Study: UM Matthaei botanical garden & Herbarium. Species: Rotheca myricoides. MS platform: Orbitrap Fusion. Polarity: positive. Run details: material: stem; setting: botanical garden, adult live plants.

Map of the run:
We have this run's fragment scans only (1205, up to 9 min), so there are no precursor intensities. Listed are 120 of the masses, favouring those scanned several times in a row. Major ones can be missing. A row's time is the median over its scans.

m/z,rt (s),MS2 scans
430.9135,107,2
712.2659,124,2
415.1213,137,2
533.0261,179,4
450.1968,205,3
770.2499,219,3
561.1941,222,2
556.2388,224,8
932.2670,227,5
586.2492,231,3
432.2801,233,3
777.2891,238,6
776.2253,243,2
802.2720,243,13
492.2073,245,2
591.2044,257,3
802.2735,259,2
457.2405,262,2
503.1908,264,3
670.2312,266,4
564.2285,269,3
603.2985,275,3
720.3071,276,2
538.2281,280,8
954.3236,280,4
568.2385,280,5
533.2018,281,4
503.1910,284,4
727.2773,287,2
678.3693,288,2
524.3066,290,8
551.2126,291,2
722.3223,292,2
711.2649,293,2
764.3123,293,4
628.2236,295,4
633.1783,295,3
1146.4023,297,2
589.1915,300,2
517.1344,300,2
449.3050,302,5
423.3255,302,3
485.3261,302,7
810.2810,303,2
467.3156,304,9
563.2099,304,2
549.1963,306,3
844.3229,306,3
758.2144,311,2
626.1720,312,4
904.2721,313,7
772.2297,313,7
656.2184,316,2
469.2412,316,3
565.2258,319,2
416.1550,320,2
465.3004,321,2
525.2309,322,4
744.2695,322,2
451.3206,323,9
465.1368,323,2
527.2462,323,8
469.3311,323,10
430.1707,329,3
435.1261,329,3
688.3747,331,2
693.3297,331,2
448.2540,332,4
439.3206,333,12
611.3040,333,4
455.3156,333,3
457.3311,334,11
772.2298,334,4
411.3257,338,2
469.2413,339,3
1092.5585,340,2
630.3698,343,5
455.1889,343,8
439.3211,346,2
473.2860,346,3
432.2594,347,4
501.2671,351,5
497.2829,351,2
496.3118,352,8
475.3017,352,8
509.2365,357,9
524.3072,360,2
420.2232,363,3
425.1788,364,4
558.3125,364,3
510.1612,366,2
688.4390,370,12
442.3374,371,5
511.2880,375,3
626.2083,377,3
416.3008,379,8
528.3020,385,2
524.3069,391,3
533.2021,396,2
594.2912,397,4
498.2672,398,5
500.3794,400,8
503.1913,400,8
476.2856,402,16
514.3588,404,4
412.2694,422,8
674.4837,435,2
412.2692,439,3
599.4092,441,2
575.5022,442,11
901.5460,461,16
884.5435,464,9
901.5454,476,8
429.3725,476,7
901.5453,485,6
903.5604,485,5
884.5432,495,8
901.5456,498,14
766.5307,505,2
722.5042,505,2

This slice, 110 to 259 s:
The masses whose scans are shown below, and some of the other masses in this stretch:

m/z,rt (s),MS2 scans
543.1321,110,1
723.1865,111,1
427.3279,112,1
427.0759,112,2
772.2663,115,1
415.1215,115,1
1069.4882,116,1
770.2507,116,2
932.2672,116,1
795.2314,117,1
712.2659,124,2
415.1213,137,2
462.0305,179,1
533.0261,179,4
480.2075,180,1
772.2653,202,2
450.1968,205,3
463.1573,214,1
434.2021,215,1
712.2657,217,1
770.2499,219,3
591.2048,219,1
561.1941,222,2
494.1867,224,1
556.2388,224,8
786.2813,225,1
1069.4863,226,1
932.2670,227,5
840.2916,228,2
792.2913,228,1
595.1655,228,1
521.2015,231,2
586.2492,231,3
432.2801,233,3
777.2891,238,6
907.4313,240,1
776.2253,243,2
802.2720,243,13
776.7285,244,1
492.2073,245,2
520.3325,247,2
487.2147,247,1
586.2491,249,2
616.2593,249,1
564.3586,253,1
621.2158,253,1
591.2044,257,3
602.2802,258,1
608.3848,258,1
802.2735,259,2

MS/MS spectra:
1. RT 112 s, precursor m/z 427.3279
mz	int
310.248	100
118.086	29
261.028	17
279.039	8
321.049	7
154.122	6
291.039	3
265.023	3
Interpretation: Fragments with one fitting formula: 118.086 C5H12NO2+. Formula candidates: C22H43N4O4+, score 0.18.

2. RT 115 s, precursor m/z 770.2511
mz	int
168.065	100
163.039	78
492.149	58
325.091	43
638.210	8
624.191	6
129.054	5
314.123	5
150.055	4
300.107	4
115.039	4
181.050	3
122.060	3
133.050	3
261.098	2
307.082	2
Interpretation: C34H44NO19+; most likely C34H43NO19 as [M+H]+. No structure assigned. (p = 0.84).
Peak formulas, by exact mass:
  129.054 C6H9O3+
  150.055 C8H8NO2+
  163.039 C9H7O3+
  168.065 C8H10NO3+
  300.107 C13H18NO7+
  314.123 C14H20NO7+
  325.091 C15H17O8+
  492.149 C23H26NO11+

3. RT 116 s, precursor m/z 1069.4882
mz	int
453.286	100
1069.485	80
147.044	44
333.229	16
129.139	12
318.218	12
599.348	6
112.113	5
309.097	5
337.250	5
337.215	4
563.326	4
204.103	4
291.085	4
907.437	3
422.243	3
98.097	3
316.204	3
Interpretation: Fragments with one fitting formula: 129.139 C7H17N2+, 112.113 C7H14N+.

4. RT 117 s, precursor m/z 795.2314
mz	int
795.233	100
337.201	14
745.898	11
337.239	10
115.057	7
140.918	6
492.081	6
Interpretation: Ion formula probably C34H44NaO20+. This scan alone may not settle the call.

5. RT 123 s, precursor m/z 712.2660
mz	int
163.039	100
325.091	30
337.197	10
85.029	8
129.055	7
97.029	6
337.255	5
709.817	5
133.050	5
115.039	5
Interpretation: Fragments with one fitting formula: 129.055 C6H9O3+, 97.029 C5H5O2+. Formula candidates: C37H43N3NaO8S+, score 0.24.

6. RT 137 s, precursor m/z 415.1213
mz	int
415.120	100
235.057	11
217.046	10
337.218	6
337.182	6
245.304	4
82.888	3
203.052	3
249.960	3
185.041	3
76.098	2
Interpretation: Ion formula probably C16H24NaO11+.

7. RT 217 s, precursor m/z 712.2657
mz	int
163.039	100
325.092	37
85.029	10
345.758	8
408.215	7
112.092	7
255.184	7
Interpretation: C29H46NO19+; most likely C29H42O19 as [M+NH4]+. No structure assigned. This scan alone may not settle the call. (p = 0.83).
Peak formulas, by exact mass:
  85.029 C4H5O2+
  163.039 C9H7O3+
  325.092 C15H17O8+

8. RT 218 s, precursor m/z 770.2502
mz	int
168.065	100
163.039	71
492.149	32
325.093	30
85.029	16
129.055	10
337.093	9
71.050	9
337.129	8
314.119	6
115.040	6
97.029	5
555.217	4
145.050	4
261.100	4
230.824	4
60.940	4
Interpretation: C34H44NO19+; most likely C34H43NO19 as [M+H]+. No structure assigned. (p = 0.85).
Peak formulas, by exact mass:
  71.050 C4H7O+
  85.029 C4H5O2+
  97.029 C5H5O2+
  115.040 C5H7O3+
  129.055 C6H9O3+
  145.050 C6H9O4+
  163.039 C9H7O3+
  168.065 C8H10NO3+
  325.093 C15H17O8+
  337.093 C16H17O8+
  337.129 C17H21O7+
  492.149 C23H26NO11+

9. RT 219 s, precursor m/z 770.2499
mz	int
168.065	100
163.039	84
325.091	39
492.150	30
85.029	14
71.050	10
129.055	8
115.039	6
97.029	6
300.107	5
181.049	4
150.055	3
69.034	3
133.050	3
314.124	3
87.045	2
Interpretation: C34H44NO19+; most likely C34H43NO19 as [M+H]+. No structure assigned. (p = 0.86).
Peak formulas, by exact mass:
  71.050 C4H7O+
  85.029 C4H5O2+
  97.029 C5H5O2+
  115.039 C5H7O3+
  129.055 C6H9O3+
  163.039 C9H7O3+
  168.065 C8H10NO3+
  325.091 C15H17O8+
  492.150 C23H26NO11+

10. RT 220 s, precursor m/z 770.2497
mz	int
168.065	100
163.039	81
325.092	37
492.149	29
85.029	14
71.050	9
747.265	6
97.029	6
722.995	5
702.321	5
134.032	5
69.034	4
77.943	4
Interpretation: C34H44NO19+; most likely C34H43NO19 as [M+H]+. No structure assigned. (p = 0.85).
Peak formulas, by exact mass:
  69.034 C4H5O+
  71.050 C4H7O+
  85.029 C4H5O2+
  97.029 C5H5O2+
  163.039 C9H7O3+
  168.065 C8H10NO3+
  325.092 C15H17O8+
  492.149 C23H26NO11+

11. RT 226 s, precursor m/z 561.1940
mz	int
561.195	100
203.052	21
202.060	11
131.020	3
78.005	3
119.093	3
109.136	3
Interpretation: Ion formula probably C26H34NaO12+. (p = 0.74).
Candidates for C26H34O12 [M+Na]+, with the chance of each:
  Tanegoside (Not validated), COc1cc(C2OCC(C(OC3OC(CO)C(O)C(O)C3O)c3ccc(O)c(OC)c3)C2CO)ccc1O, p=12%
  not listed, p=88%
Peak formulas, by exact mass:
  202.060 C10H11NaO3+•
  203.052 C6H12NaO6+
  561.195 precursor

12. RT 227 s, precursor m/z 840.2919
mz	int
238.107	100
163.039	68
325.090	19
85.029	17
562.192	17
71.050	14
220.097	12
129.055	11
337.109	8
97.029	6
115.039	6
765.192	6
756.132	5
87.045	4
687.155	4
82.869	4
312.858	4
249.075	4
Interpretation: Fragments with one fitting formula: 129.055 C6H9O3+, 115.039 C5H7O3+, 97.029 C5H5O2+, 85.029 C4H5O2+.

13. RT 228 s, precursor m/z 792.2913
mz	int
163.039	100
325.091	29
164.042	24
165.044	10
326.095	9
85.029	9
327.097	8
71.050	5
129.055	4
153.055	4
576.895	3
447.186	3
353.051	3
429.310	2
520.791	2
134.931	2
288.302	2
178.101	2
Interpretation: C34H50NO20+; most likely C34H46O20 as [M+NH4]+. No structure assigned. (p = 0.90). Likely class: Tannins. This scan alone may not settle the call.
Peak formulas, by exact mass:
  71.050 C4H7O+
  85.029 C4H5O2+
  129.055 C6H9O3+
  163.039 C9H7O3+
  325.091 C15H17O8+

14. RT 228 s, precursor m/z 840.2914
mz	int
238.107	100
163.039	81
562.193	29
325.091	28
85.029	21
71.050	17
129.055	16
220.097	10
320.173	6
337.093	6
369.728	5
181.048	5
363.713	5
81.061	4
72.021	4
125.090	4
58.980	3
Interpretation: Fragments with one fitting formula: 129.055 C6H9O3+, 85.029 C4H5O2+.

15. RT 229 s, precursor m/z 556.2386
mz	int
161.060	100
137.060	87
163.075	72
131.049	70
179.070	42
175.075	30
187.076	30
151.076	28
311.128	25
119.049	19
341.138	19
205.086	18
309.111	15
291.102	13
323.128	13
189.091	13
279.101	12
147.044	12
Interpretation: Tentatively COc1cc(C(OC2OC(CO)C(O)C(O)C2O)C(CO)Oc2ccc(C=CCO)cc2OC)ccc1O or a related isomer (C26H34O12, [M+NH4]+). (p = 0.53).
Peak formulas, by exact mass:
  119.049 C8H7O+
  131.049 C9H7O+
  137.060 C8H9O2+
  147.044 C9H7O2+
  151.076 C9H11O2+
  161.060 C10H9O2+
  163.075 C10H11O2+
  175.075 C11H11O2+
  179.070 C10H11O3+
  187.076 C12H11O2+
  189.091 C12H13O2+
  205.086 C12H13O3+
  279.101 C18H15O3+
  291.102 C19H15O3+

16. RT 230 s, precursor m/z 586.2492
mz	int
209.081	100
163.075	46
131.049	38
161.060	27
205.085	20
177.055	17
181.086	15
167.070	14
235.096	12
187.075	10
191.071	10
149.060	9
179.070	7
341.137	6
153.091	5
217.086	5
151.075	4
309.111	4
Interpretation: Tentatively COc1cc(C=CCO)ccc1OC(CO)C(OC1OC(CO)C(O)C(O)C1O)c1cc(OC)c(O)c(OC)c1 or a related isomer (C27H36O13, [M+NH4]+). (p = 0.52).
Candidates for C27H36O13 [M+NH4]+, with the chance of each:
  COc1cc(C=CCO)ccc1OC(CO)C(OC1OC(CO)C(O)C(O)C1O)c1cc(OC)c(O)c(OC)c1, p=15%
  COc1cc(C=CCO)ccc1OC(CO)C(O)c1cc(OC)c(OC2OC(CO)C(O)C(O)C2O)c(OC)c1, p=7%
  Guaiacylglycerol beta-sinapyl ether 7-O-glucoside, COc1cc(C(OC2OC(CO)C(O)C(O)C2O)C(CO)Oc2c(OC)cc(C=CCO)cc2OC)ccc1O, p=4%
  Citrusin B, COc1cc(C(O)C(CO)Oc2c(OC)cc(C=CCO)cc2OC)ccc1OC1OC(CO)C(O)C(O)C1O, p=3%
  not listed, p=71%
Peak formulas, by exact mass:
  131.049 C9H7O+
  149.060 C9H9O2+
  151.075 C9H11O2+
  153.091 C9H13O2+
  161.060 C10H9O2+
  163.075 C10H11O2+
  167.070 C9H11O3+
  177.055 C10H9O3+
  179.070 C10H11O3+
  181.086 C10H13O3+
  187.075 C12H11O2+
  191.071 C11H11O3+
  205.085 C12H13O3+
  209.081 C11H13O4+
  217.086 C13H13O3+
  235.096 C13H15O4+

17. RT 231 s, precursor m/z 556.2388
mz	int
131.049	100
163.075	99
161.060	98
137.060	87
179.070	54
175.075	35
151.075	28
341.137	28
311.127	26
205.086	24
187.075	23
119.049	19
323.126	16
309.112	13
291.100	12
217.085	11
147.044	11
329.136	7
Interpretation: Tentatively COc1cc(C(OC2OC(CO)C(O)C(O)C2O)C(CO)Oc2ccc(C=CCO)cc2OC)ccc1O or a related isomer (C26H34O12, [M+NH4]+). (p = 0.53).
Peak formulas, by exact mass:
  119.049 C8H7O+
  131.049 C9H7O+
  137.060 C8H9O2+
  147.044 C9H7O2+
  151.075 C9H11O2+
  161.060 C10H9O2+
  163.075 C10H11O2+
  175.075 C11H11O2+
  179.070 C10H11O3+
  187.075 C12H11O2+
  205.086 C12H13O3+
  217.085 C13H13O3+

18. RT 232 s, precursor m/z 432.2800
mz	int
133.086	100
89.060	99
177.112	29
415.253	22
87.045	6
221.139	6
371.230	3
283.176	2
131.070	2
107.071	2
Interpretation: [M+NH4]+ of C18H38O10, probably Nonaethylene glycol, OCCOCCOCCOCCOCCOCCOCCOCCOCCO. (p = 0.88). Likely class: Organooxygen compounds.
Candidates for C18H38O10 [M+NH4]+, with the chance of each:
  Nonaethylene glycol, OCCOCCOCCOCCOCCOCCOCCOCCOCCO, p=88%
  not listed, p=12%
Peak formulas, by exact mass:
  87.045 C4H7O2+
  89.060 C4H9O2+ (*CCOCCO)
  133.086 C6H13O3+ (*CCOCCOCCO)
  177.112 C8H17O4+ (*CCOCCOCCOCCO)
  221.139 C10H21O5+ (*CCOCCOCCOCCOCCO)
  415.253 C18H39O10+ (NH3 lost)

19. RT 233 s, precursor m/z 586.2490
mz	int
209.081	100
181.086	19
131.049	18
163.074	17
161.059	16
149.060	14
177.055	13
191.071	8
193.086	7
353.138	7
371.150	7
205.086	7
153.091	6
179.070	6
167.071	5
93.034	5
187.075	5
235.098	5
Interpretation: Tentatively Citrusin B, COc1cc(C(O)C(CO)Oc2c(OC)cc(C=CCO)cc2OC)ccc1OC1OC(CO)C(O)C(O)C1O or a related isomer (C27H36O13, [M+NH4]+). (p = 0.52).
Candidates for C27H36O13 [M+NH4]+, with the chance of each:
  Citrusin B, COc1cc(C(O)C(CO)Oc2c(OC)cc(C=CCO)cc2OC)ccc1OC1OC(CO)C(O)C(O)C1O, p=24%
  COc1cc(C=CCO)ccc1OC(CO)C(OC1OC(CO)C(O)C(O)C1O)c1cc(OC)c(O)c(OC)c1, p=16%
  Guaiacylglycerol beta-sinapyl ether 7-O-glucoside, COc1cc(C(OC2OC(CO)C(O)C(O)C2O)C(CO)Oc2c(OC)cc(C=CCO)cc2OC)ccc1O, p=11%
  COc1cc(C(O)C(COC2OC(CO)C(O)C(O)C2O)Oc2c(OC)cc(C=CCO)cc2OC)ccc1O, p=4%
  not listed, p=45%
Peak formulas, by exact mass:
  93.034 C6H5O+
  131.049 C9H7O+
  149.060 C9H9O2+
  153.091 C9H13O2+
  161.059 C10H9O2+
  163.074 C10H11O2+
  167.071 C9H11O3+
  177.055 C10H9O3+
  179.070 C10H11O3+
  181.086 C10H13O3+
  187.075 C12H11O2+
  191.071 C11H11O3+
  193.086 C11H13O3+
  205.086 C12H13O3+
  209.081 C11H13O4+

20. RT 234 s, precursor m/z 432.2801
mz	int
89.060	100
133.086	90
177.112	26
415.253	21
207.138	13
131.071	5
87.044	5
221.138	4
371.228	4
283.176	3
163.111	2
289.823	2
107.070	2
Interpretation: [M+NH4]+ of C18H38O10, probably Nonaethylene glycol, OCCOCCOCCOCCOCCOCCOCCOCCOCCO. (p = 0.88).
Candidates for C18H38O10 [M+NH4]+, with the chance of each:
  Nonaethylene glycol, OCCOCCOCCOCCOCCOCCOCCOCCOCCO, p=88%
  not listed, p=12%
Peak formulas, by exact mass:
  87.044 C4H7O2+
  89.060 C4H9O2+ (*CCOCCO)
  131.071 C6H11O3+
  133.086 C6H13O3+ (*CCOCCOCCO)
  177.112 C8H17O4+ (*CCOCCOCCOCCO)
  207.138 C13H19O2+
  415.253 C18H39O10+ (NH3 lost)

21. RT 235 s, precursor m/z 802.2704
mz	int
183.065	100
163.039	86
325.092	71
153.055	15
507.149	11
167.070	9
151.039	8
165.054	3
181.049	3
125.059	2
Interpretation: Fragments with one fitting formula: 167.070 C9H11O3+, 153.055 C8H9O3+.

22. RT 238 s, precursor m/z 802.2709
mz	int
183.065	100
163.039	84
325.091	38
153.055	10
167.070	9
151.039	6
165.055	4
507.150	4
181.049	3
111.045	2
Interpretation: Fragments with one fitting formula: 167.070 C9H11O3+, 153.055 C8H9O3+.

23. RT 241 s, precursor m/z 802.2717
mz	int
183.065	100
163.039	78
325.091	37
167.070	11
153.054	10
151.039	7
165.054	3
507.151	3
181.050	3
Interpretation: Fragments with one fitting formula: 167.070 C9H11O3+, 153.054 C8H9O3+, 151.039 C8H7O3+.

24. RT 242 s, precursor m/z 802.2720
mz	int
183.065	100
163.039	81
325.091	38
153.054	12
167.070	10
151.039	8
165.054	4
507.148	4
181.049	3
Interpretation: Fragments with one fitting formula: 153.054 C8H9O3+, 151.039 C8H7O3+.

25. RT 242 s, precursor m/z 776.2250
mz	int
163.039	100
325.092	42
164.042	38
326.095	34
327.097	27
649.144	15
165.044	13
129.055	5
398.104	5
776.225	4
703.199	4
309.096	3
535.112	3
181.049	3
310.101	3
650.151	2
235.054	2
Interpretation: Ion formula probably C32H42NO21+. Another ion of the same compound would help confirm this. (p = 0.71).
Peak formulas, by exact mass:
  129.055 C6H9O3+
  163.039 C9H7O3+
  325.092 C15H17O8+
  776.225 precursor

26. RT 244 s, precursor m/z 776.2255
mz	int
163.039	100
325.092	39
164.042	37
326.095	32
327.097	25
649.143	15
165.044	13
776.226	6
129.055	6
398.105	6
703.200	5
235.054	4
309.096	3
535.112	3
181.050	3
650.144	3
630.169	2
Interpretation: Ion formula probably C32H42NO21+. Another ion of the same compound would help confirm this. (p = 0.51).
Peak formulas, by exact mass:
  129.055 C6H9O3+
  163.039 C9H7O3+
  325.092 C15H17O8+
  776.226 precursor

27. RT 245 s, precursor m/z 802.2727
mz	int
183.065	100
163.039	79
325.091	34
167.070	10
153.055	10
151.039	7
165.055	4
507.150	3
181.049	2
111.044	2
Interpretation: Ion formula probably C33H49NNaO20+. Another ion of the same compound would help confirm this. (p = 0.61).
Peak formulas, by exact mass:
  151.039 C8H7O3+
  153.055 C8H9O3+
  163.039 C9H7O3+
  167.070 C9H11O3+
  183.065 C9H11O4+
  325.091 C15H17O8+

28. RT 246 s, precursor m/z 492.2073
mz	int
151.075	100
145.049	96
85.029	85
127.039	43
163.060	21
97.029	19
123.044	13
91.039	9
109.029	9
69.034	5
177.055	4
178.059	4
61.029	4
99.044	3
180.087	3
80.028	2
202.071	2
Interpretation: Likely C=CCc1ccc(OC2OC(COC3OC(CO)C(O)C(O)C3O)C(O)C(O)C2O)c(O)c1 or a close isomer (C21H30O12, [M+NH4]+). (p = 0.82). Likely class: Organooxygen compounds.
Peak formulas, by exact mass:
  69.034 C4H5O+
  85.029 C4H5O2+
  91.039 C3H7O3+
  97.029 C5H5O2+
  109.029 C6H5O2+
  123.044 C7H7O2+
  127.039 C6H7O3+
  145.049 C6H9O4+
  151.075 C9H11O2+
  163.060 C6H11O5+

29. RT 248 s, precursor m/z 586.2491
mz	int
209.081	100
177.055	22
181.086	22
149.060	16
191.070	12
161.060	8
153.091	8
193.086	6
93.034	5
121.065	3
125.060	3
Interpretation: Tentatively Citrusin B, COc1cc(C(O)C(CO)Oc2c(OC)cc(C=CCO)cc2OC)ccc1OC1OC(CO)C(O)C(O)C1O or a related isomer (C27H36O13, [M+NH4]+). (p = 0.52).
Candidates for C27H36O13 [M+NH4]+, with the chance of each:
  Citrusin B, COc1cc(C(O)C(CO)Oc2c(OC)cc(C=CCO)cc2OC)ccc1OC1OC(CO)C(O)C(O)C1O, p=30%
  Guaiacylglycerol beta-sinapyl ether 7-O-glucoside, COc1cc(C(OC2OC(CO)C(O)C(O)C2O)C(CO)Oc2c(OC)cc(C=CCO)cc2OC)ccc1O, p=11%
  COc1cc(C(O)C(CO)Oc2c(OC)cc(C=CCOC3OC(CO)C(O)C(O)C3O)cc2OC)ccc1O, p=3%
  not listed, p=56%
Peak formulas, by exact mass:
  93.034 C6H5O+
  149.060 C9H9O2+
  153.091 C9H13O2+
  161.060 C10H9O2+
  177.055 C10H9O3+
  181.086 C10H13O3+
  191.070 C11H11O3+
  193.086 C11H13O3+
  209.081 C11H13O4+

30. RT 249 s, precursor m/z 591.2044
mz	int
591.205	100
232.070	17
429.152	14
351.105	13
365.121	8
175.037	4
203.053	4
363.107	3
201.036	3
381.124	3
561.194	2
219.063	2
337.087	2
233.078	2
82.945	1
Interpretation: Tentatively Citrusin B, COc1cc(C(O)C(CO)Oc2c(OC)cc(C=CCO)cc2OC)ccc1OC1OC(CO)C(O)C(O)C1O or a related isomer (C27H36O13, [M+Na]+). (p = 0.60). Likely class: Lignan glycosides.
Peak formulas, by exact mass:
  175.037 C8H8NaO3+
  203.053 C6H12NaO6+
  219.063 C10H12NaO4+
  232.070 C11H13NaO4+•
  351.105 C15H20NaO8+
  363.107 C18H19O8+
  365.121 C16H22NaO8+
  429.152 C21H26NaO8+
  561.194 C26H34NaO12+ (CH2O lost)
  591.205 precursor

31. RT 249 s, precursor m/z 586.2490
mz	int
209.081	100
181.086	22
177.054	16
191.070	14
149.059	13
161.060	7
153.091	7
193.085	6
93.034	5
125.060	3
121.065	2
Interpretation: Tentatively Citrusin B, COc1cc(C(O)C(CO)Oc2c(OC)cc(C=CCO)cc2OC)ccc1OC1OC(CO)C(O)C(O)C1O or a related isomer (C27H36O13, [M+NH4]+). (p = 0.52).
Candidates for C27H36O13 [M+NH4]+, with the chance of each:
  Citrusin B, COc1cc(C(O)C(CO)Oc2c(OC)cc(C=CCO)cc2OC)ccc1OC1OC(CO)C(O)C(O)C1O, p=30%
  Guaiacylglycerol beta-sinapyl ether 7-O-glucoside, COc1cc(C(OC2OC(CO)C(O)C(O)C2O)C(CO)Oc2c(OC)cc(C=CCO)cc2OC)ccc1O, p=11%
  COc1cc(C(O)C(CO)Oc2c(OC)cc(C=CCOC3OC(CO)C(O)C(O)C3O)cc2OC)ccc1O, p=3%
  not listed, p=56%
Peak formulas, by exact mass:
  93.034 C6H5O+
  149.059 C9H9O2+
  153.091 C9H13O2+
  161.060 C10H9O2+
  177.054 C10H9O3+
  181.086 C10H13O3+
  191.070 C11H11O3+
  193.085 C11H13O3+
  209.081 C11H13O4+

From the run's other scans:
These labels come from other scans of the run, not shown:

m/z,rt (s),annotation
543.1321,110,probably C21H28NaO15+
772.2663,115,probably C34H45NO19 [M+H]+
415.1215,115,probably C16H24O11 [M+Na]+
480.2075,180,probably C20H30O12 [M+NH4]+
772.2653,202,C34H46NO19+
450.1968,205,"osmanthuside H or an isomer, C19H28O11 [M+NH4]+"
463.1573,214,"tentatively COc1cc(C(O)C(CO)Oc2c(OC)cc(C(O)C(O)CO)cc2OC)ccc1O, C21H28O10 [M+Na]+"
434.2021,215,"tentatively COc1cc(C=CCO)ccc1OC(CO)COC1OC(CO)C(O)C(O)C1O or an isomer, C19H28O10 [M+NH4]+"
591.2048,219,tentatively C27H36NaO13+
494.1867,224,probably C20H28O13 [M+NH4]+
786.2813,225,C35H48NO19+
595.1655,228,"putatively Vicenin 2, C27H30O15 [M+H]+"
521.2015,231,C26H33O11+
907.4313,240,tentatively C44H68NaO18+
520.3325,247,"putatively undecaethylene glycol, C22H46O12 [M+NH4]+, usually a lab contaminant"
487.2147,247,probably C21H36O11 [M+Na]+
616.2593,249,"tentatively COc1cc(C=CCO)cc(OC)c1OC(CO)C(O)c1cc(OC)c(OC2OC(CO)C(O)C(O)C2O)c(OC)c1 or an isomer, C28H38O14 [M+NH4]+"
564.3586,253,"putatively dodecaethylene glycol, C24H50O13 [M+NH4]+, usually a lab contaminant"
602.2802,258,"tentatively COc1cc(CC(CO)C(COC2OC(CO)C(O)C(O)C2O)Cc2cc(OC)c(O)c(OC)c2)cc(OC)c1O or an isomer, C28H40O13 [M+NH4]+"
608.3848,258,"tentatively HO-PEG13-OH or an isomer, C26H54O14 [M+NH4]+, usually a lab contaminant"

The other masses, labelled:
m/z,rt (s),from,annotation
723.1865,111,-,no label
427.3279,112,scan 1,no label
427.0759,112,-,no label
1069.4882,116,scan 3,no label
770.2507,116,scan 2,probably C34H43NO19 [M+H]+
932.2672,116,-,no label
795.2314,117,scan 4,tentatively C34H44NaO20+
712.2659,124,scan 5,no label
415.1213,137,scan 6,tentatively C16H24NaO11+
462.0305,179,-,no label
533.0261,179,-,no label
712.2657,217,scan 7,probably C29H42O19 [M+NH4]+
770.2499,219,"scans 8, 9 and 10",probably C34H43NO19 [M+H]+
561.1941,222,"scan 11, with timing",probably [M+Na]+ of the molecule that gives 556.2388 (C26H34O12)
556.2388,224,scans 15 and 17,"tentatively COc1cc(C(OC2OC(CO)C(O)C(O)C2O)C(CO)Oc2ccc(C=CCO)cc2OC)ccc1O or an isomer, C26H34O12 [M+NH4]+"
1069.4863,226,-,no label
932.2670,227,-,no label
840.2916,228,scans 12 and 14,no label
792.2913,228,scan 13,probably C34H46O20 [M+NH4]+
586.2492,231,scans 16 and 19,"tentatively COc1cc(C=CCO)ccc1OC(CO)C(OC1OC(CO)C(O)C(O)C1O)c1cc(OC)c(O)c(OC)c1 or an isomer, C27H36O13 [M+NH4]+"
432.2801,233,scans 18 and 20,"likely Nonaethylene glycol, C18H38O10 [M+NH4]+, usually a lab contaminant"
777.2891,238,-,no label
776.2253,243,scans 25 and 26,tentatively C32H42NO21+
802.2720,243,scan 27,tentatively C33H49NNaO20+
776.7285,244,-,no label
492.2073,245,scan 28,"likely C=CCc1ccc(OC2OC(COC3OC(CO)C(O)C(O)C3O)C(O)C(O)C2O)c(O)c1 or an isomer, C21H30O12 [M+NH4]+"
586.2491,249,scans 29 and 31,"tentatively Citrusin B or an isomer, C27H36O13 [M+NH4]+"
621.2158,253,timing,probably [M+Na]+ of the molecule that gives 616.2593 (C28H38O14)
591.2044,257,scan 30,"tentatively Citrusin B or an isomer, C27H36O13 [M+Na]+"
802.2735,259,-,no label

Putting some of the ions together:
- At 224 s, 2 masses probably come from one molecule, tentatively COc1cc(C(OC2OC(CO)C(O)C(O)C2O)C(CO)Oc2ccc(C=CCO)cc2OC)ccc1O or an isomer (C26H34O12): 556.2388 [M+NH4]+ and 561.1941 [M+Na]+.
- At 249 s, 2 masses probably come from one molecule, tentatively COc1cc(C=CCO)cc(OC)c1OC(CO)C(O)c1cc(OC)c(OC2OC(CO)C(O)C(O)C2O)c(OC)c1 or an isomer (C28H38O14): 616.2593 [M+NH4]+ and 621.2158 [M+Na]+.